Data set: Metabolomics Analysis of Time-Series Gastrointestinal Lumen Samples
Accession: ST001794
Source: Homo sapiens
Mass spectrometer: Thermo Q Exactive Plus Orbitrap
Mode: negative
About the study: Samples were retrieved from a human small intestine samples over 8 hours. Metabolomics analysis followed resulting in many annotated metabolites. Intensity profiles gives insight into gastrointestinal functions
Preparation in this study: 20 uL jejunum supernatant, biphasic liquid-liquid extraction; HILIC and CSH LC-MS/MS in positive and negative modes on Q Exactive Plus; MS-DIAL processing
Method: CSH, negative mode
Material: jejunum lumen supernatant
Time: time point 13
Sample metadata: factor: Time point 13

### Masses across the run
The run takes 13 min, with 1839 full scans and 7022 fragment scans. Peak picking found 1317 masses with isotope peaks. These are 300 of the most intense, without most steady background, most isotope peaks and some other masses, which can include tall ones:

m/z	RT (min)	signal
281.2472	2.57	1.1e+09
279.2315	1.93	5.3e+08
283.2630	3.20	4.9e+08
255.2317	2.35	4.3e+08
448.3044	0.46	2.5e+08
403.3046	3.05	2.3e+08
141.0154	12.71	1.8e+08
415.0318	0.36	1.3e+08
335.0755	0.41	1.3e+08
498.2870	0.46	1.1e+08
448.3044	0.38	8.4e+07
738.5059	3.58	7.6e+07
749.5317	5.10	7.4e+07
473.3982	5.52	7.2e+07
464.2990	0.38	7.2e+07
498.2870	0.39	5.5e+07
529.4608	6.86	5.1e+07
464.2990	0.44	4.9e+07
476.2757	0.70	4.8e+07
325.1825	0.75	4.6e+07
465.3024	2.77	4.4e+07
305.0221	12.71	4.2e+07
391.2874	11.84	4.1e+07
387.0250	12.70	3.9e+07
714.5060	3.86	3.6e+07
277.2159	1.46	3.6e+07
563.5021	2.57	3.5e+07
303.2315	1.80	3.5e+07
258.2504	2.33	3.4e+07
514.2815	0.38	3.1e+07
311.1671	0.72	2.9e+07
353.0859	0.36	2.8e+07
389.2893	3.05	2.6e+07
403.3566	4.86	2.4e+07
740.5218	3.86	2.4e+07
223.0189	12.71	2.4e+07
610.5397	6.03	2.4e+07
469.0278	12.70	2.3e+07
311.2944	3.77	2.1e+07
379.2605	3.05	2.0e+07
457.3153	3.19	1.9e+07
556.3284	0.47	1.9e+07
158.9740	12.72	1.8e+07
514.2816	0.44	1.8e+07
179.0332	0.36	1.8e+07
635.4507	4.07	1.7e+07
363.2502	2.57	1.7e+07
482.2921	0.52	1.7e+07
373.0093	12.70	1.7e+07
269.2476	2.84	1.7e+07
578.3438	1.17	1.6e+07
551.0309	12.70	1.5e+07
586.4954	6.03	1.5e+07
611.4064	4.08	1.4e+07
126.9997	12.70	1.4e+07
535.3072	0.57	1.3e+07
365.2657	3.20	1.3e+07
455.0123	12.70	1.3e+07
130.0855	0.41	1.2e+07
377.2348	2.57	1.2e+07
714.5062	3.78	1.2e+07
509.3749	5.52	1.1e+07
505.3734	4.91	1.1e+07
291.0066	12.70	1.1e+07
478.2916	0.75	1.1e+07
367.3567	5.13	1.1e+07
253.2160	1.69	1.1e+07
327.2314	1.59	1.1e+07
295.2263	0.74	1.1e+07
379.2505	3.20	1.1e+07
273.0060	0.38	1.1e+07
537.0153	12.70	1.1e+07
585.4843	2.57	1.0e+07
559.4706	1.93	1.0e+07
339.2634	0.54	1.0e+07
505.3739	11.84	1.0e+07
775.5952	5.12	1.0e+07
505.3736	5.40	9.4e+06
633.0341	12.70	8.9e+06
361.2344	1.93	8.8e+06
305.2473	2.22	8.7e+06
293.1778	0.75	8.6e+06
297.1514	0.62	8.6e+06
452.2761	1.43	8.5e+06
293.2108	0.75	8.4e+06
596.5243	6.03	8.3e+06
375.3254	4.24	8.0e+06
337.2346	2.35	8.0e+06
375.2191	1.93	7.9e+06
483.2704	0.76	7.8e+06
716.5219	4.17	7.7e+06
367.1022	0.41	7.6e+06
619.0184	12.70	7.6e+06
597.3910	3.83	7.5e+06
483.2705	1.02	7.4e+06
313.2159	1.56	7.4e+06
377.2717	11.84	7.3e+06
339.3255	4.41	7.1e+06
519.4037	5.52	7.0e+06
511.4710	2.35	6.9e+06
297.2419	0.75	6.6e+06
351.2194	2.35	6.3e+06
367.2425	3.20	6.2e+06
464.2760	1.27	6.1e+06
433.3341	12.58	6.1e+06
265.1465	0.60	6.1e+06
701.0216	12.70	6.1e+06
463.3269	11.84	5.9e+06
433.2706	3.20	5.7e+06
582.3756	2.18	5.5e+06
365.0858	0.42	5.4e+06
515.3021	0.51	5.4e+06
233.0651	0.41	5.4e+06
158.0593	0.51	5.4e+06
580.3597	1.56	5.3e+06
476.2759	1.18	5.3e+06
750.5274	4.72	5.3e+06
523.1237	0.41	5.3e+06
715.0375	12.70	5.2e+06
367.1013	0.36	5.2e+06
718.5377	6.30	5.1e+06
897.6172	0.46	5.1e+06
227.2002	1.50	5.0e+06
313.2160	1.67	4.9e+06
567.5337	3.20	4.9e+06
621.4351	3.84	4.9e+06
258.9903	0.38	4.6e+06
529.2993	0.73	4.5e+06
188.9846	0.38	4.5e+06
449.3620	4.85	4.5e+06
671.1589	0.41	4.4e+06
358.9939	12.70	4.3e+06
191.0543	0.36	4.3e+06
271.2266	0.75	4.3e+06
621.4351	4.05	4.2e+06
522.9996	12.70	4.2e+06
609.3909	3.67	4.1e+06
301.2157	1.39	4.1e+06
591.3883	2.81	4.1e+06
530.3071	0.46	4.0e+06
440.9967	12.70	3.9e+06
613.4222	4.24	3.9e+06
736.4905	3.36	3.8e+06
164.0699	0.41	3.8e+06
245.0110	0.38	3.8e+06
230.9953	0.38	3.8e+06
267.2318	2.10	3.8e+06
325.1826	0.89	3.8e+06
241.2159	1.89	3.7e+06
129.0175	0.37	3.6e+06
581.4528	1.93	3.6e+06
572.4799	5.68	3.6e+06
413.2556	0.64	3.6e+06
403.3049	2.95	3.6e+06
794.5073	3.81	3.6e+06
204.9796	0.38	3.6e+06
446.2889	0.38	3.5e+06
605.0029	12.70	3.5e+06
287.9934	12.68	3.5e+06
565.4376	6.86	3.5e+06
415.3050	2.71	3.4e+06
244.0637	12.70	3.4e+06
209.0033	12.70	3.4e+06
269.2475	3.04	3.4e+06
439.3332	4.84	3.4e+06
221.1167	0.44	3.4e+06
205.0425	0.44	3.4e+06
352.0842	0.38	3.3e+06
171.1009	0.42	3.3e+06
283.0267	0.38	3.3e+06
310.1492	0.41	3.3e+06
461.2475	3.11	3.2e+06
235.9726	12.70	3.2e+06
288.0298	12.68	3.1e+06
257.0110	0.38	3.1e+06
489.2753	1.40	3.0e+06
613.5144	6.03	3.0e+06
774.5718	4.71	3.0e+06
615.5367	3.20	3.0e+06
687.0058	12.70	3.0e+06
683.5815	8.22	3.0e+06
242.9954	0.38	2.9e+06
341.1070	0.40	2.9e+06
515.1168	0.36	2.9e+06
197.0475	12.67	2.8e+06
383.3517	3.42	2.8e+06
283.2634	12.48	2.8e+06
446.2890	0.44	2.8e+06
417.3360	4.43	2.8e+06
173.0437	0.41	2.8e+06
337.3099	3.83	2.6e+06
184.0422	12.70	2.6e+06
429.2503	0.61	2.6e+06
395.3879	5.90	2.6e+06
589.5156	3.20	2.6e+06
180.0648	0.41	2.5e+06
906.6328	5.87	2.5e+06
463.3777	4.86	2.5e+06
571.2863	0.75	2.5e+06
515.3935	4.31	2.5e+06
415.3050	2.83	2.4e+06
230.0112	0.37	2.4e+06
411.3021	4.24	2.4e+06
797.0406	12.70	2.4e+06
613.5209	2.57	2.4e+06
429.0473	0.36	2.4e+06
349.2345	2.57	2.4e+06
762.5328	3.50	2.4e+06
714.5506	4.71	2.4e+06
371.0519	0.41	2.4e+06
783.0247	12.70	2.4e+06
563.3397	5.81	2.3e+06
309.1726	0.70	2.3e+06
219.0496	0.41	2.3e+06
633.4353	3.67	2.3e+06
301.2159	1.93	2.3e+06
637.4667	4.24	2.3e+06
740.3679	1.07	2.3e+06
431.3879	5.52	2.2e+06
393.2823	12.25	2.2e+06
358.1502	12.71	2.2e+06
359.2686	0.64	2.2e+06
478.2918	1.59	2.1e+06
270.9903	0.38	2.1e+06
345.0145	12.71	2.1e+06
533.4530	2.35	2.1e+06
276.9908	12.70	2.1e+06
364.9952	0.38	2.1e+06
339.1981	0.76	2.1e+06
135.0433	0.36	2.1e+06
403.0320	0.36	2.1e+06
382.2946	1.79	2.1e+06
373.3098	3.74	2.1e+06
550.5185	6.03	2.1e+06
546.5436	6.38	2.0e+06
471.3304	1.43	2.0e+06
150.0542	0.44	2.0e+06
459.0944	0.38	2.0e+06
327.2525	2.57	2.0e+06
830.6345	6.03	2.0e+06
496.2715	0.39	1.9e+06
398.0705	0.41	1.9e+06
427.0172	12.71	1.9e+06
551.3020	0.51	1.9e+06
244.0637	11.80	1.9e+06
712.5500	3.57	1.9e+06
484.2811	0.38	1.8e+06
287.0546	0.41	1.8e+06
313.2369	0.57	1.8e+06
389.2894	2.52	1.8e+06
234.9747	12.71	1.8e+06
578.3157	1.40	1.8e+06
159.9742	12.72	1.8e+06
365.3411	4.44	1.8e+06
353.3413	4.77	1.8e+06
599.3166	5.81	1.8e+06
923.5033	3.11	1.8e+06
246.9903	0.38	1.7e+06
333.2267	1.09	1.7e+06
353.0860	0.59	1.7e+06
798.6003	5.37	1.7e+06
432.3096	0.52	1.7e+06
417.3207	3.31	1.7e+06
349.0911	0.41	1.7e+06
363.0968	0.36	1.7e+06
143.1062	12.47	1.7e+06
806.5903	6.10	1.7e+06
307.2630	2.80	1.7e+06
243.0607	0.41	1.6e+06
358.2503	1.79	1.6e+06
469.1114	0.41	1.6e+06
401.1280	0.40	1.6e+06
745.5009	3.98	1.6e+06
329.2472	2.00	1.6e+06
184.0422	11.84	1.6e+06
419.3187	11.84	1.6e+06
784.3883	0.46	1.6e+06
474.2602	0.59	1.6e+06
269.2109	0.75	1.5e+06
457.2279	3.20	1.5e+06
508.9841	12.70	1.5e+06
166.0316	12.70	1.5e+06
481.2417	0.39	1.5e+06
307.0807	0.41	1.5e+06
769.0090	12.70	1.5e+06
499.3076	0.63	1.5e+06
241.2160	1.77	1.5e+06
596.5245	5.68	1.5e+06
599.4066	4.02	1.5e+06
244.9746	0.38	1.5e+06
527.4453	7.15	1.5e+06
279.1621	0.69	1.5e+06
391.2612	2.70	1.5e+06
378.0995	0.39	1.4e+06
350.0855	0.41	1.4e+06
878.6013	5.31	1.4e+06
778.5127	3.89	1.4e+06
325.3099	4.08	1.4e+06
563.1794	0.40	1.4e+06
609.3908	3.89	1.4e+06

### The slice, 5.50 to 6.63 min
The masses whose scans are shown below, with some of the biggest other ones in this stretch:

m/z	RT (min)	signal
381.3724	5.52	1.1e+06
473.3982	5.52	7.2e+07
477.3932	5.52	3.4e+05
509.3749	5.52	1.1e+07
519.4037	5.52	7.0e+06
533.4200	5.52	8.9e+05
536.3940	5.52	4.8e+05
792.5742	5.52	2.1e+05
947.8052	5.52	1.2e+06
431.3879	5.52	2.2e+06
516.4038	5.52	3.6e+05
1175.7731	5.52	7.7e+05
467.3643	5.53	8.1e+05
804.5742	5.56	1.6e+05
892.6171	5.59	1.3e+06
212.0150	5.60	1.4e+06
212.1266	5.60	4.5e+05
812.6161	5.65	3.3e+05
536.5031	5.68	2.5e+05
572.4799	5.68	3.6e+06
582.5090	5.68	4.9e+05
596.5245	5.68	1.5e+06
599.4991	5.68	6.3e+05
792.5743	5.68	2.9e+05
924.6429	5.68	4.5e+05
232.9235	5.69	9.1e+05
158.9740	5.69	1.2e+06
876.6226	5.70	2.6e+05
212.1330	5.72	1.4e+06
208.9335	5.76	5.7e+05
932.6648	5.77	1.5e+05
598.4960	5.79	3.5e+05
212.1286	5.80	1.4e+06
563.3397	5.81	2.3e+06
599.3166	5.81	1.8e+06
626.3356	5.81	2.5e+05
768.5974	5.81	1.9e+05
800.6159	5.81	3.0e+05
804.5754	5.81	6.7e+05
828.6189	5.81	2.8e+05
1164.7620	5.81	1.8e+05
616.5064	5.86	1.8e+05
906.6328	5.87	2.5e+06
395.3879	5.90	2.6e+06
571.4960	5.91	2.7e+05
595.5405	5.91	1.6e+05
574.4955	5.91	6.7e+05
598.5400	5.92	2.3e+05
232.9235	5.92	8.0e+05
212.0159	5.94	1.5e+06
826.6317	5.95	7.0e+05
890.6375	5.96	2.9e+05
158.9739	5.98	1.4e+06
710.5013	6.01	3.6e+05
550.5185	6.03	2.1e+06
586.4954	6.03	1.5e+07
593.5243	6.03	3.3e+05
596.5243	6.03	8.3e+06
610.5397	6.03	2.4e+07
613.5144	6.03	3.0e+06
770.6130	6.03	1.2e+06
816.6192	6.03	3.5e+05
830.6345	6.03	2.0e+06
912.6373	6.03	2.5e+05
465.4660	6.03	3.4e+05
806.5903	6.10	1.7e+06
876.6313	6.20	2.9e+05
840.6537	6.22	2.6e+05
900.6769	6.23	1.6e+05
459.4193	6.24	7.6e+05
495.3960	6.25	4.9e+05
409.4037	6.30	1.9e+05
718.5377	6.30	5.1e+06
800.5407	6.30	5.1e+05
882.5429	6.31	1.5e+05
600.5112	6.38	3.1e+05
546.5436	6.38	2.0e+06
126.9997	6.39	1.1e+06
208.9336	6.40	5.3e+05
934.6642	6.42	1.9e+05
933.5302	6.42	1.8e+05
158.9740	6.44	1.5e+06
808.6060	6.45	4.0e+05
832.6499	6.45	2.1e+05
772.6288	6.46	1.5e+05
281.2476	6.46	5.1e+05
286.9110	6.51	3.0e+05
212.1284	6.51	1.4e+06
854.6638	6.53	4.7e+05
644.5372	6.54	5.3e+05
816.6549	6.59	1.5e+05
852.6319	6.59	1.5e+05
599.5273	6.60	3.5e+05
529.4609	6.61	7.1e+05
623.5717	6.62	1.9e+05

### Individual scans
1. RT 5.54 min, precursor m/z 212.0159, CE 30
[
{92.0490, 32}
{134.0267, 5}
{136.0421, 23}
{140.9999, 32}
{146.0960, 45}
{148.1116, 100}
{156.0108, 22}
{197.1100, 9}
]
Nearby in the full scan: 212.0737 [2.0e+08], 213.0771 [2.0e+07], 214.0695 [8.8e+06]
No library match. Formula: undetermined. The spectrum may be mixed.

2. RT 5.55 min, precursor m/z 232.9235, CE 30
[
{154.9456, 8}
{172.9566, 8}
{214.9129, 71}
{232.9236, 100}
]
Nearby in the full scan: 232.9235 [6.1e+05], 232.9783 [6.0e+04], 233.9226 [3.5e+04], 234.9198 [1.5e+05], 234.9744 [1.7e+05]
Reads as inorganic or metal-containing ion.

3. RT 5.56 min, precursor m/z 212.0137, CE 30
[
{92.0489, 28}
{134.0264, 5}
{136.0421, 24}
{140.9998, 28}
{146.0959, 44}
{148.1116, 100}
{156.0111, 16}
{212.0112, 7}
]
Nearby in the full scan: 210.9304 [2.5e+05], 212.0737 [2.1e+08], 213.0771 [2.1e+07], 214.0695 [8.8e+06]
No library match. Formula: undetermined. The spectrum may be mixed.

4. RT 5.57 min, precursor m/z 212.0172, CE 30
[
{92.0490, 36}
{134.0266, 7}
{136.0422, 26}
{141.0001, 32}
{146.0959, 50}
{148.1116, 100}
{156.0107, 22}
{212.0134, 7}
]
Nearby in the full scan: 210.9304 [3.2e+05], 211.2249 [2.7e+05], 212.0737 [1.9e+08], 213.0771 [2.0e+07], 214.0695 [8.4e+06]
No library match. Formula: undetermined. The spectrum may be mixed.

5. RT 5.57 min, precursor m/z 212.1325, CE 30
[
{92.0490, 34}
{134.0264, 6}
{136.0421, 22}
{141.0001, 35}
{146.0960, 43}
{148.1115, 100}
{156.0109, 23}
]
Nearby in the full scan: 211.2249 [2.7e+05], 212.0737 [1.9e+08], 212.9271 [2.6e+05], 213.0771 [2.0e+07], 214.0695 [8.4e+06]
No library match. Formula: undetermined. The spectrum may be mixed.

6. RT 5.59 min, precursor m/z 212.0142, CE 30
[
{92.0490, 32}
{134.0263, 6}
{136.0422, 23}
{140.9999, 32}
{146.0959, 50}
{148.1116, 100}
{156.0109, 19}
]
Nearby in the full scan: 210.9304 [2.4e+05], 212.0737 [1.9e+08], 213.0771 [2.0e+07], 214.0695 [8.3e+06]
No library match. Formula: undetermined. The spectrum may be mixed.

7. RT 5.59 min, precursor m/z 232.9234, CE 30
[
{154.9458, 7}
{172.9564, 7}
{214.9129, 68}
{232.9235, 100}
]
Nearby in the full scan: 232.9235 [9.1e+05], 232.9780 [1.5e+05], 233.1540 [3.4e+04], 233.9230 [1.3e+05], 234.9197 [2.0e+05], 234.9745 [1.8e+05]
Reads as inorganic or metal-containing ion.

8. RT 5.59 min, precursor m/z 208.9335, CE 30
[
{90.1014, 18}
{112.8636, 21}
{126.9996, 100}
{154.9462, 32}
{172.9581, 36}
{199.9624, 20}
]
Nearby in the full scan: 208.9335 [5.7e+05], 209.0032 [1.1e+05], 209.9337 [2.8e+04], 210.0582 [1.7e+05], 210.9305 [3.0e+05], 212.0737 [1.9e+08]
Reads as inorganic or metal-containing ion. This scan alone may not settle the call.

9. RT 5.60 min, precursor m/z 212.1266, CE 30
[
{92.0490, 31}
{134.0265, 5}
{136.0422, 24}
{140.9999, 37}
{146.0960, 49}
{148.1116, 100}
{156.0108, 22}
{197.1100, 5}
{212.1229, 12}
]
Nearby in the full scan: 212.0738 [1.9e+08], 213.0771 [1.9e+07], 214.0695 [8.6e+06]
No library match. Formula: undetermined. The spectrum may be mixed.

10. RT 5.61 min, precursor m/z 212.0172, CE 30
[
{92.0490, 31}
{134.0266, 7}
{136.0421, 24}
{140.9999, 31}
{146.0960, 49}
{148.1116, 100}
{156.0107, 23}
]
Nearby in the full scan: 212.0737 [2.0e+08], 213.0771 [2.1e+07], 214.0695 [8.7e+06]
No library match. Formula: undetermined. The spectrum may be mixed.

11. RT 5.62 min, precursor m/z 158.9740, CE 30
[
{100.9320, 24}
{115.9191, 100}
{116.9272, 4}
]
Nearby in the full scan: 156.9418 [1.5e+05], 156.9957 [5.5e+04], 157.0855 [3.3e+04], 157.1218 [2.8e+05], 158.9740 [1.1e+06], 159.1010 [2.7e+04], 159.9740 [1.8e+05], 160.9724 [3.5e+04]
Reads as inorganic or metal-containing ion.

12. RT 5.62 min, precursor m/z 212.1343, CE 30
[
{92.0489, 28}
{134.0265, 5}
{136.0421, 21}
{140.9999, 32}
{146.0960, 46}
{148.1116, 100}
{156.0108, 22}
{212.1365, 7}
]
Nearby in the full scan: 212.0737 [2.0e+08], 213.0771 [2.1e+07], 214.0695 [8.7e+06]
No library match. Formula: undetermined. The spectrum may be mixed.

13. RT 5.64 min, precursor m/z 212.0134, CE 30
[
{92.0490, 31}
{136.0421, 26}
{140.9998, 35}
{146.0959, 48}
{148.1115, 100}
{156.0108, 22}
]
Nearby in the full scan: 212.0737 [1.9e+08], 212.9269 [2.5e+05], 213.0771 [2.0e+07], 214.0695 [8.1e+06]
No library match. Formula: undetermined. The spectrum may be mixed.

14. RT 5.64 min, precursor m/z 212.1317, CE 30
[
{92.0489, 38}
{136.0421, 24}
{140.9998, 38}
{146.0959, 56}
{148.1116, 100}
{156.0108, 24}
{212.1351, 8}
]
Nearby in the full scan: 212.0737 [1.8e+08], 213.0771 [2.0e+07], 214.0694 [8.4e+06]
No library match. Formula: undetermined. The spectrum may be mixed.

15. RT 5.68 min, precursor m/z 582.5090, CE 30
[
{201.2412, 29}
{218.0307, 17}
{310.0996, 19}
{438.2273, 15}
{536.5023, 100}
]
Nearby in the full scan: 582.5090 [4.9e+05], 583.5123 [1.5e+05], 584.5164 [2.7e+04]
The ion is C35H68NO5-.
Peak assignments:
  536.5023 C34H66NO3- loss of CH2O2

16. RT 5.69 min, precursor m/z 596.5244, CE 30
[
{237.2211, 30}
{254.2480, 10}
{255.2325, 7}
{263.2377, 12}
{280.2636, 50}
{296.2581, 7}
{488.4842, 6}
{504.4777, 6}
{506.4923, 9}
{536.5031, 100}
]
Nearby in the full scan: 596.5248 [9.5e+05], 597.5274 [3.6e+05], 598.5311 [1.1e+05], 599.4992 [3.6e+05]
Appears at about the same time as scan 15, and the two masses fit one molecule, C34H67NO3, as [M+HCOO]- there and [M+CH3COO]- here. C34H67NO3, seen as [M+CH3COO]-: Cer 34:1;O2.
Peak assignments:
  237.2211 C16H29O-
  254.2480 C16H32NO-
  255.2325 C16H31O2-
  263.2377 C18H31O-
  280.2636 C18H34NO-
  296.2581 C18H34NO2-
  506.4923 C33H64NO2- loss of C3H6O3
  536.5031 C34H66NO3- loss of C2H4O2

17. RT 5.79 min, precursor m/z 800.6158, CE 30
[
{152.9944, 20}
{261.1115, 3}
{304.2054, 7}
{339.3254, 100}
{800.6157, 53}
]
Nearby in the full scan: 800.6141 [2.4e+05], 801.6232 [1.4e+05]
Ion formula probably C45H87NO8P-. Class: Glycerophospholipids.
Peak assignments:
  152.9944 C3H6O5P-
  304.2054 C22H26N-
  339.3254 C22H43O2-
  800.6157 C45H87NO8P- precursor
Possible structures for C45H88NO8P [M-H]- (probability):
  CCCCCCC=CCCCCCCCCCC(=O)NCCOP(=O)(O)OCC(O)COC(=O)CCCCCCCCCCCCCCCCCCCCC: 0.27
  CCCCCCCCC=CCCCCCCCC(=O)NCCOP(=O)(O)OCC(O)COC(=O)CCCCCCCCCCCCCCCCCCCCC: 0.10
  other: 0.63

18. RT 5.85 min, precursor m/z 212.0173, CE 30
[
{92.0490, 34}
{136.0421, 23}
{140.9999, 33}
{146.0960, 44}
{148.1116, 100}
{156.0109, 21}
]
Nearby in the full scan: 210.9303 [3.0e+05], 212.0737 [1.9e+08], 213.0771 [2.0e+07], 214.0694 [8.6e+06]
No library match. Formula: undetermined. The spectrum may be mixed.

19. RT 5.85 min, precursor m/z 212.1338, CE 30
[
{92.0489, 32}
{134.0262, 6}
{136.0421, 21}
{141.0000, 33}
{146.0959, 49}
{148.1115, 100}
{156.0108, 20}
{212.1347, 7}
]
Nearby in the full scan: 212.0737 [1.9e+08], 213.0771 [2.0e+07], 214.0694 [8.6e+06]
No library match. Formula: undetermined. The spectrum may be mixed.

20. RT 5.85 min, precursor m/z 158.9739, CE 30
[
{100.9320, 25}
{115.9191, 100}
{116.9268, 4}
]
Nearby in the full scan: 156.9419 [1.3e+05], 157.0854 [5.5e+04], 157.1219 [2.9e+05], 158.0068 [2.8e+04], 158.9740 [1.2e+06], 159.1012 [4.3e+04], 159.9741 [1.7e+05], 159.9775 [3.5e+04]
Reads as inorganic or metal-containing ion.

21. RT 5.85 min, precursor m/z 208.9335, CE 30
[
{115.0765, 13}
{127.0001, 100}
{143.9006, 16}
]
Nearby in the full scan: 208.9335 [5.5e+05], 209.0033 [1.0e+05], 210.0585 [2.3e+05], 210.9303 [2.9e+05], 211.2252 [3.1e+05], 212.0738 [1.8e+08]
Reads as inorganic or metal-containing ion. This scan alone may not settle the call.

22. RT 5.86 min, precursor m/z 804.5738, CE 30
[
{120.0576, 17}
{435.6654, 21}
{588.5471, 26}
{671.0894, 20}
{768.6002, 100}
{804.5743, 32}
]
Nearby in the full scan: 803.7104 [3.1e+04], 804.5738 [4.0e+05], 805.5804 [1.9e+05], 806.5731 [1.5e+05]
Ion formula probably C43H83NO10P-. Some main peaks are unassigned, so the spectrum may be mixed.

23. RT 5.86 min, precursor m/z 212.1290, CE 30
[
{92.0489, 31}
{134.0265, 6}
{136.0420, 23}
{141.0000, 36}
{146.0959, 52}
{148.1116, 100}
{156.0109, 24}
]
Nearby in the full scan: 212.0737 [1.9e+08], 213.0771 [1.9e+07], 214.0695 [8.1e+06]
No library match. Formula: undetermined. Neutral losses: CH2O2 + H2O to 148.1116. The spectrum may be mixed.

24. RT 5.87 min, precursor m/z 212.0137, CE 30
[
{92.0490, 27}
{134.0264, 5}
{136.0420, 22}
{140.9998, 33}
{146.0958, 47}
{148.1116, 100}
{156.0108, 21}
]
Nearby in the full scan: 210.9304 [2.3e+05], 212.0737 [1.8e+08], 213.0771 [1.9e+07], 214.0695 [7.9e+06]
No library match. Formula: undetermined. The spectrum may be mixed.

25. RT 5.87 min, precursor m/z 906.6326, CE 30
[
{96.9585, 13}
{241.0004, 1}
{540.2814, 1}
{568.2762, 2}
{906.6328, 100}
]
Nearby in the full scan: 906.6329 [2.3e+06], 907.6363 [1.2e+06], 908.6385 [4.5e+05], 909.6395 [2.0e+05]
C48H92NO12S-; most likely C48H93NO12S as [M-H]-. No structure assigned.
Peak assignments:
  96.9585 HO4S-
  241.0004 C6H9O8S-
  540.2814 C24H46NO10S-
  568.2762 C25H46NO11S-
  906.6328 C48H92NO12S- precursor

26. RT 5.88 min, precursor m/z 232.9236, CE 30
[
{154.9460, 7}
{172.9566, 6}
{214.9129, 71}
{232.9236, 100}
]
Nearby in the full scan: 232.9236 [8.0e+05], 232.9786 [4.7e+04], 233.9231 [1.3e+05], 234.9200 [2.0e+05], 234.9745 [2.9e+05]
Reads as inorganic or metal-containing ion.

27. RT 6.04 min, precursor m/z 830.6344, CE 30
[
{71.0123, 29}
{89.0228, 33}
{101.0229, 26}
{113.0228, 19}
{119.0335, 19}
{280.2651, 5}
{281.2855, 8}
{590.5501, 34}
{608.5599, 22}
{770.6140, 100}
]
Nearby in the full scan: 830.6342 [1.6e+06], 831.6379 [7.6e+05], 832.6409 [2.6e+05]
C46H88NO11-; most likely C44H85NO9 as [M+CH3COO]-. No structure assigned.
Peak assignments:
  89.0228 C3H5O3-
  101.0229 C4H5O3-
  113.0228 C5H5O3-
  119.0335 C4H7O4-
  590.5501 C38H72NO3-
  608.5599 C38H74NO4-
  770.6140 C44H84NO9- loss of C2H4O2

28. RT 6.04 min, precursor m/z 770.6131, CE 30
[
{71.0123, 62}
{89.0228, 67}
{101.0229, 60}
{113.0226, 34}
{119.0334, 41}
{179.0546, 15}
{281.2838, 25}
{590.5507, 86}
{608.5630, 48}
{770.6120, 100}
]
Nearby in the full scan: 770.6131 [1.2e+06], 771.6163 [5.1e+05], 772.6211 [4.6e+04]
Appears at about the same time as scan 27, and the two masses fit one molecule, C44H85NO9, as [M+CH3COO]- there and [M-H]- here. That would make the ion C44H84NO9-.
Peak assignments:
  89.0228 C3H5O3-
  101.0229 C4H5O3-
  113.0226 C5H5O3-
  119.0334 C4H7O4-
  179.0546 C6H11O6-
  281.2838 C19H37O-
  590.5507 C38H72NO3-
  770.6120 C44H84NO9- precursor

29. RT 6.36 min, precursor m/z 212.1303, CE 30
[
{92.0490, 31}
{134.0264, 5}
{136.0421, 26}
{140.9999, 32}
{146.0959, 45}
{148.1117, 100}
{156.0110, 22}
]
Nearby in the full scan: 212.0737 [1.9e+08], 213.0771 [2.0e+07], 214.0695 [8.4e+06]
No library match. Formula: undetermined. The spectrum may be mixed.

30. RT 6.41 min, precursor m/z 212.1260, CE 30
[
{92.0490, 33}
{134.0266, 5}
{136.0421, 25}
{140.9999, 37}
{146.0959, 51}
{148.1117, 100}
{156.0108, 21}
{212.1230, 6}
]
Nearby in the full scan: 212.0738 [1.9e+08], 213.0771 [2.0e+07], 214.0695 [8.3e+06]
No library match. Formula: undetermined. The spectrum may be mixed.

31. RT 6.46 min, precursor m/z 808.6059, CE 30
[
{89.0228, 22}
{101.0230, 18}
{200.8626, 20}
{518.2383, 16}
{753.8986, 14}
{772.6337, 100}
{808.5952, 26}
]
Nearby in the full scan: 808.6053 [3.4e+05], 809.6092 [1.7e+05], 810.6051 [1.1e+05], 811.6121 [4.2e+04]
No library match. Formula: undetermined.

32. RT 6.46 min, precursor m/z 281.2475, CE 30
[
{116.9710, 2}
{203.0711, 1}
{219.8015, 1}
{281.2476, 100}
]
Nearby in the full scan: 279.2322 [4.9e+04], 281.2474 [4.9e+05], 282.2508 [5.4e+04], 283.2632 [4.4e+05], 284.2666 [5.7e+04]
The ion is C18H33O2-.

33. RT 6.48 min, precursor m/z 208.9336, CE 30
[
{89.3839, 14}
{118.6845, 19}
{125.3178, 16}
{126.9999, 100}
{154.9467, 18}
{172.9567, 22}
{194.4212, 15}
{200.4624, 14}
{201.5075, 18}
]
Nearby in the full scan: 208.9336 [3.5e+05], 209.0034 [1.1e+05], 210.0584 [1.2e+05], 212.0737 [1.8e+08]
Reads as inorganic or metal-containing ion. This scan alone may not settle the call.

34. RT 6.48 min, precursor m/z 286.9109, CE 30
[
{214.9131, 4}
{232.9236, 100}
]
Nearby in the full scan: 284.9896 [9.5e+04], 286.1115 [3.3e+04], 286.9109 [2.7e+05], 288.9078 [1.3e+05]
Reads as inorganic or metal-containing ion. This scan alone may not settle the call.

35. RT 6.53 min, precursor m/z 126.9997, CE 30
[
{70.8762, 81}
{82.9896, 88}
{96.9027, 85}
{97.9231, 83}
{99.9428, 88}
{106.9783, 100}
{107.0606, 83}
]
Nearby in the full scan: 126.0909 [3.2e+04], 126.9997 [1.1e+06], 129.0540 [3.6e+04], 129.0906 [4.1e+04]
Reads as inorganic or metal-containing ion.

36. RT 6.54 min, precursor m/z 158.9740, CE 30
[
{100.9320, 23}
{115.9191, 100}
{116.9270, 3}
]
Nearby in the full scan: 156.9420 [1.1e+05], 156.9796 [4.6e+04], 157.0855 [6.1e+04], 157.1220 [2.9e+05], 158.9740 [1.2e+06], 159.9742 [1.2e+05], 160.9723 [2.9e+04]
Reads as inorganic or metal-containing ion.

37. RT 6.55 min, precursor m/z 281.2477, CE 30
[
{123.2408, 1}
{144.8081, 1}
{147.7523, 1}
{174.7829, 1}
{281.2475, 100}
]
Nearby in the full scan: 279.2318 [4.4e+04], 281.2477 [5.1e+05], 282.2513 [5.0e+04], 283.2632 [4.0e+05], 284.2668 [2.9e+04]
Ion formula probably C18H33O2-. This scan alone may not settle the call.

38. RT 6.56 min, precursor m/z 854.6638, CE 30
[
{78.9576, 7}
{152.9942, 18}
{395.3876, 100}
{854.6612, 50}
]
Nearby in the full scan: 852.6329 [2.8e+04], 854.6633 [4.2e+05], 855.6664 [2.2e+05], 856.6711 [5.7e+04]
C49H93NO8P-; most likely C49H94NO8P as [M-H]-. No structure assigned.
Peak assignments:
  78.9576 O3P-
  152.9942 C3H6O5P-
  395.3876 C26H51O2-
  854.6612 C49H93NO8P- precursor

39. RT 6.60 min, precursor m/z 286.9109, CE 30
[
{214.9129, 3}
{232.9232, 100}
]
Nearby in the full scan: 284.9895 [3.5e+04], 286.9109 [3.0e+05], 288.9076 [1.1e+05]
Reads as inorganic or metal-containing ion. This scan alone may not settle the call.

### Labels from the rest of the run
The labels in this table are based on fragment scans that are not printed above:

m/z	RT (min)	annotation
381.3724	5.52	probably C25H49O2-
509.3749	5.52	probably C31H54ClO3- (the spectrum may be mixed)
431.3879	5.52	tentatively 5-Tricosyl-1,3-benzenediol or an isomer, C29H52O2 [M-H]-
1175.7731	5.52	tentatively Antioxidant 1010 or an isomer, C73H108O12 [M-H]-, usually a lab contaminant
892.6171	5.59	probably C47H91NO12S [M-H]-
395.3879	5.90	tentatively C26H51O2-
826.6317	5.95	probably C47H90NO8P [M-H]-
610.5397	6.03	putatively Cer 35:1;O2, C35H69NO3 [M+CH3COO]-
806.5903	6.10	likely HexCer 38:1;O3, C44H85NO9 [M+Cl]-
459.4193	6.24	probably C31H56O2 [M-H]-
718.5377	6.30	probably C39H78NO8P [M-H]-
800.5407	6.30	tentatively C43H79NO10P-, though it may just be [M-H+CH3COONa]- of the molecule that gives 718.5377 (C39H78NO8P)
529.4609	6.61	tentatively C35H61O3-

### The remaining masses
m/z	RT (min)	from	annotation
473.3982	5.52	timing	probably [M-H]- of the molecule that gives 509.3749 (C31H54O3)
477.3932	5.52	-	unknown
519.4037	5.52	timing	probably [M+HCOO]- of the molecule that gives 509.3749 (C31H54O3)
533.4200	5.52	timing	probably [M+CH3COO]- of the molecule that gives 509.3749 (C31H54O3)
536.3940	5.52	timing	probably [M+NO3]- of the molecule that gives 509.3749 (C31H54O3)
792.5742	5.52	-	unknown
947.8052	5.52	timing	probably [2M-H]- of the molecule that gives 509.3749 (C31H54O3)
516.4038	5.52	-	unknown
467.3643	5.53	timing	probably [M+Cl]- of the molecule that gives 431.3879 (tentatively 5-Tricosyl-1,3-benzenediol or an isomer)
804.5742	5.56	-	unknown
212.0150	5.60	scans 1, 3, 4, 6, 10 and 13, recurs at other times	unknown (perhaps background, or a peak's tail)
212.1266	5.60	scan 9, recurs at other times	unknown (perhaps background, or a peak's tail)
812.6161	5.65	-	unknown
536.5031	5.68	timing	probably [M-H]- of the molecule that gives 596.5245 (putatively Cer 34:1;O2)
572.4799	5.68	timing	probably [M+Cl]- of the molecule that gives 596.5245 (putatively Cer 34:1;O2)
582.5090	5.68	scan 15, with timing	probably [M+HCOO]- of the molecule that gives 596.5245 (putatively Cer 34:1;O2)
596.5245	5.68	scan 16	putatively Cer 34:1;O2, C34H67NO3 [M+CH3COO]-
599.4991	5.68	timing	probably [M+NO3]- of the molecule that gives 596.5245 (putatively Cer 34:1;O2)
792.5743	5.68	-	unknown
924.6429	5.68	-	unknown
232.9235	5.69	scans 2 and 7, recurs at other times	probably an inorganic or metal-containing ion (perhaps background, or a peak's tail)
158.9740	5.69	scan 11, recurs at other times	probably an inorganic or metal-containing ion (perhaps background, or a peak's tail)
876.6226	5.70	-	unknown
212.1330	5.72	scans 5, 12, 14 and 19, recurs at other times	unknown (perhaps background, or a peak's tail)
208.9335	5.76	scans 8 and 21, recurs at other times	probably an inorganic or metal-containing ion (perhaps background, or a peak's tail)
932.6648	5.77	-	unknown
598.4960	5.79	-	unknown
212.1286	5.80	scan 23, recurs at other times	unknown (perhaps background, or a peak's tail)
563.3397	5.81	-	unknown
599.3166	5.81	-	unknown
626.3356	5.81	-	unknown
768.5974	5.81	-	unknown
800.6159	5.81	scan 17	tentatively C45H87NO8P-
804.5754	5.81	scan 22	tentatively C43H83NO10P- (the spectrum may be mixed)
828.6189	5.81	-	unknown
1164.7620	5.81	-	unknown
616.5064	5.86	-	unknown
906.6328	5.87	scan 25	probably C48H93NO12S [M-H]-
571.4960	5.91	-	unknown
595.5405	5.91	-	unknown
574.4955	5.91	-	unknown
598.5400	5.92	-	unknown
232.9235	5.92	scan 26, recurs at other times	probably an inorganic or metal-containing ion (perhaps background, or a peak's tail)
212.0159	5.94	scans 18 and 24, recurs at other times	unknown (perhaps background, or a peak's tail)
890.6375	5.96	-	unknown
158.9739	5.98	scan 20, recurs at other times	probably an inorganic or metal-containing ion (perhaps background, or a peak's tail)
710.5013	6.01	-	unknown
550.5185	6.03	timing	probably [M-H]- of the molecule that gives 610.5397 (putatively Cer 35:1;O2)
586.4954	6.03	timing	probably [M+Cl]- of the molecule that gives 610.5397 (putatively Cer 35:1;O2)
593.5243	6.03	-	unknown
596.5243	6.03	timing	probably [M+HCOO]- of the molecule that gives 610.5397 (putatively Cer 35:1;O2)
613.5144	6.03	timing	probably [M+NO3]- of the molecule that gives 610.5397 (putatively Cer 35:1;O2)
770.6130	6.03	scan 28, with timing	probably [M-H]- of the molecule that gives 830.6345 (C44H85NO9)
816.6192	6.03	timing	probably [M+HCOO]- of the molecule that gives 830.6345 (C44H85NO9)
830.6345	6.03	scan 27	probably C44H85NO9 [M+CH3COO]-
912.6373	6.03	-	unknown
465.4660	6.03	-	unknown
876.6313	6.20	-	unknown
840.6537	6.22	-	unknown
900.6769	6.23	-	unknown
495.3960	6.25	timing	probably [M+Cl]- of the molecule that gives 459.4193 (C31H56O2)
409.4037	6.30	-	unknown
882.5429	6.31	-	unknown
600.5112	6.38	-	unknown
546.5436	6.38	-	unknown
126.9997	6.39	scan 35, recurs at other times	probably an inorganic or metal-containing ion (perhaps background, or a peak's tail)
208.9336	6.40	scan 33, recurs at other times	probably an inorganic or metal-containing ion (perhaps background, or a peak's tail)
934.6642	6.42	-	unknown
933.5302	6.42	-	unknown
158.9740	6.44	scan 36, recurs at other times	probably an inorganic or metal-containing ion (perhaps background, or a peak's tail)
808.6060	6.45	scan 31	unknown
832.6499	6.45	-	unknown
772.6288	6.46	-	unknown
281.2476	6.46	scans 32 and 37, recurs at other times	probably C18H33O2- (perhaps background, or a peak's tail)
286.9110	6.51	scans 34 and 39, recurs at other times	probably an inorganic or metal-containing ion (perhaps background, or a peak's tail)
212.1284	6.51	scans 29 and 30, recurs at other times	unknown (perhaps background, or a peak's tail)
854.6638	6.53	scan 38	probably C49H94NO8P [M-H]-
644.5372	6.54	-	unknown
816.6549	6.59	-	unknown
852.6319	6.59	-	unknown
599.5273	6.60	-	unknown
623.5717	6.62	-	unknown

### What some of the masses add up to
- At 5.52 min, 6 masses probably come from one molecule, C31H54O3: 509.3749 [M+Cl]-, 473.3982 [M-H]-, 519.4037 [M+HCOO]-, 533.4200 [M+CH3COO]-, 536.3940 [M+NO3]- and 947.8052 [2M-H]-.
- At 5.52 min, 2 masses probably come from one molecule, tentatively 5-Tricosyl-1,3-benzenediol or an isomer (C29H52O2): 431.3879 [M-H]- and 467.3643 [M+Cl]-.
- At 5.68 min, 5 masses probably come from one molecule, putatively Cer 34:1;O2 (C34H67NO3): 596.5245 [M+CH3COO]-, 536.5031 [M-H]-, 582.5090 [M+HCOO]-, 572.4799 [M+Cl]- and 599.4991 [M+NO3]-.
- At 6.03 min, 5 masses probably come from one molecule, putatively Cer 35:1;O2 (C35H69NO3): 610.5397 [M+CH3COO]-, 550.5185 [M-H]-, 596.5243 [M+HCOO]-, 586.4954 [M+Cl]- and 613.5144 [M+NO3]-.
- At 6.03 min, 3 masses probably come from one molecule, C44H85NO9: 830.6345 [M+CH3COO]-, 770.6130 [M-H]- and 816.6192 [M+HCOO]-.
- At 6.24 min, 2 masses probably come from one molecule, C31H56O2: 459.4193 [M-H]- and 495.3960 [M+Cl]-.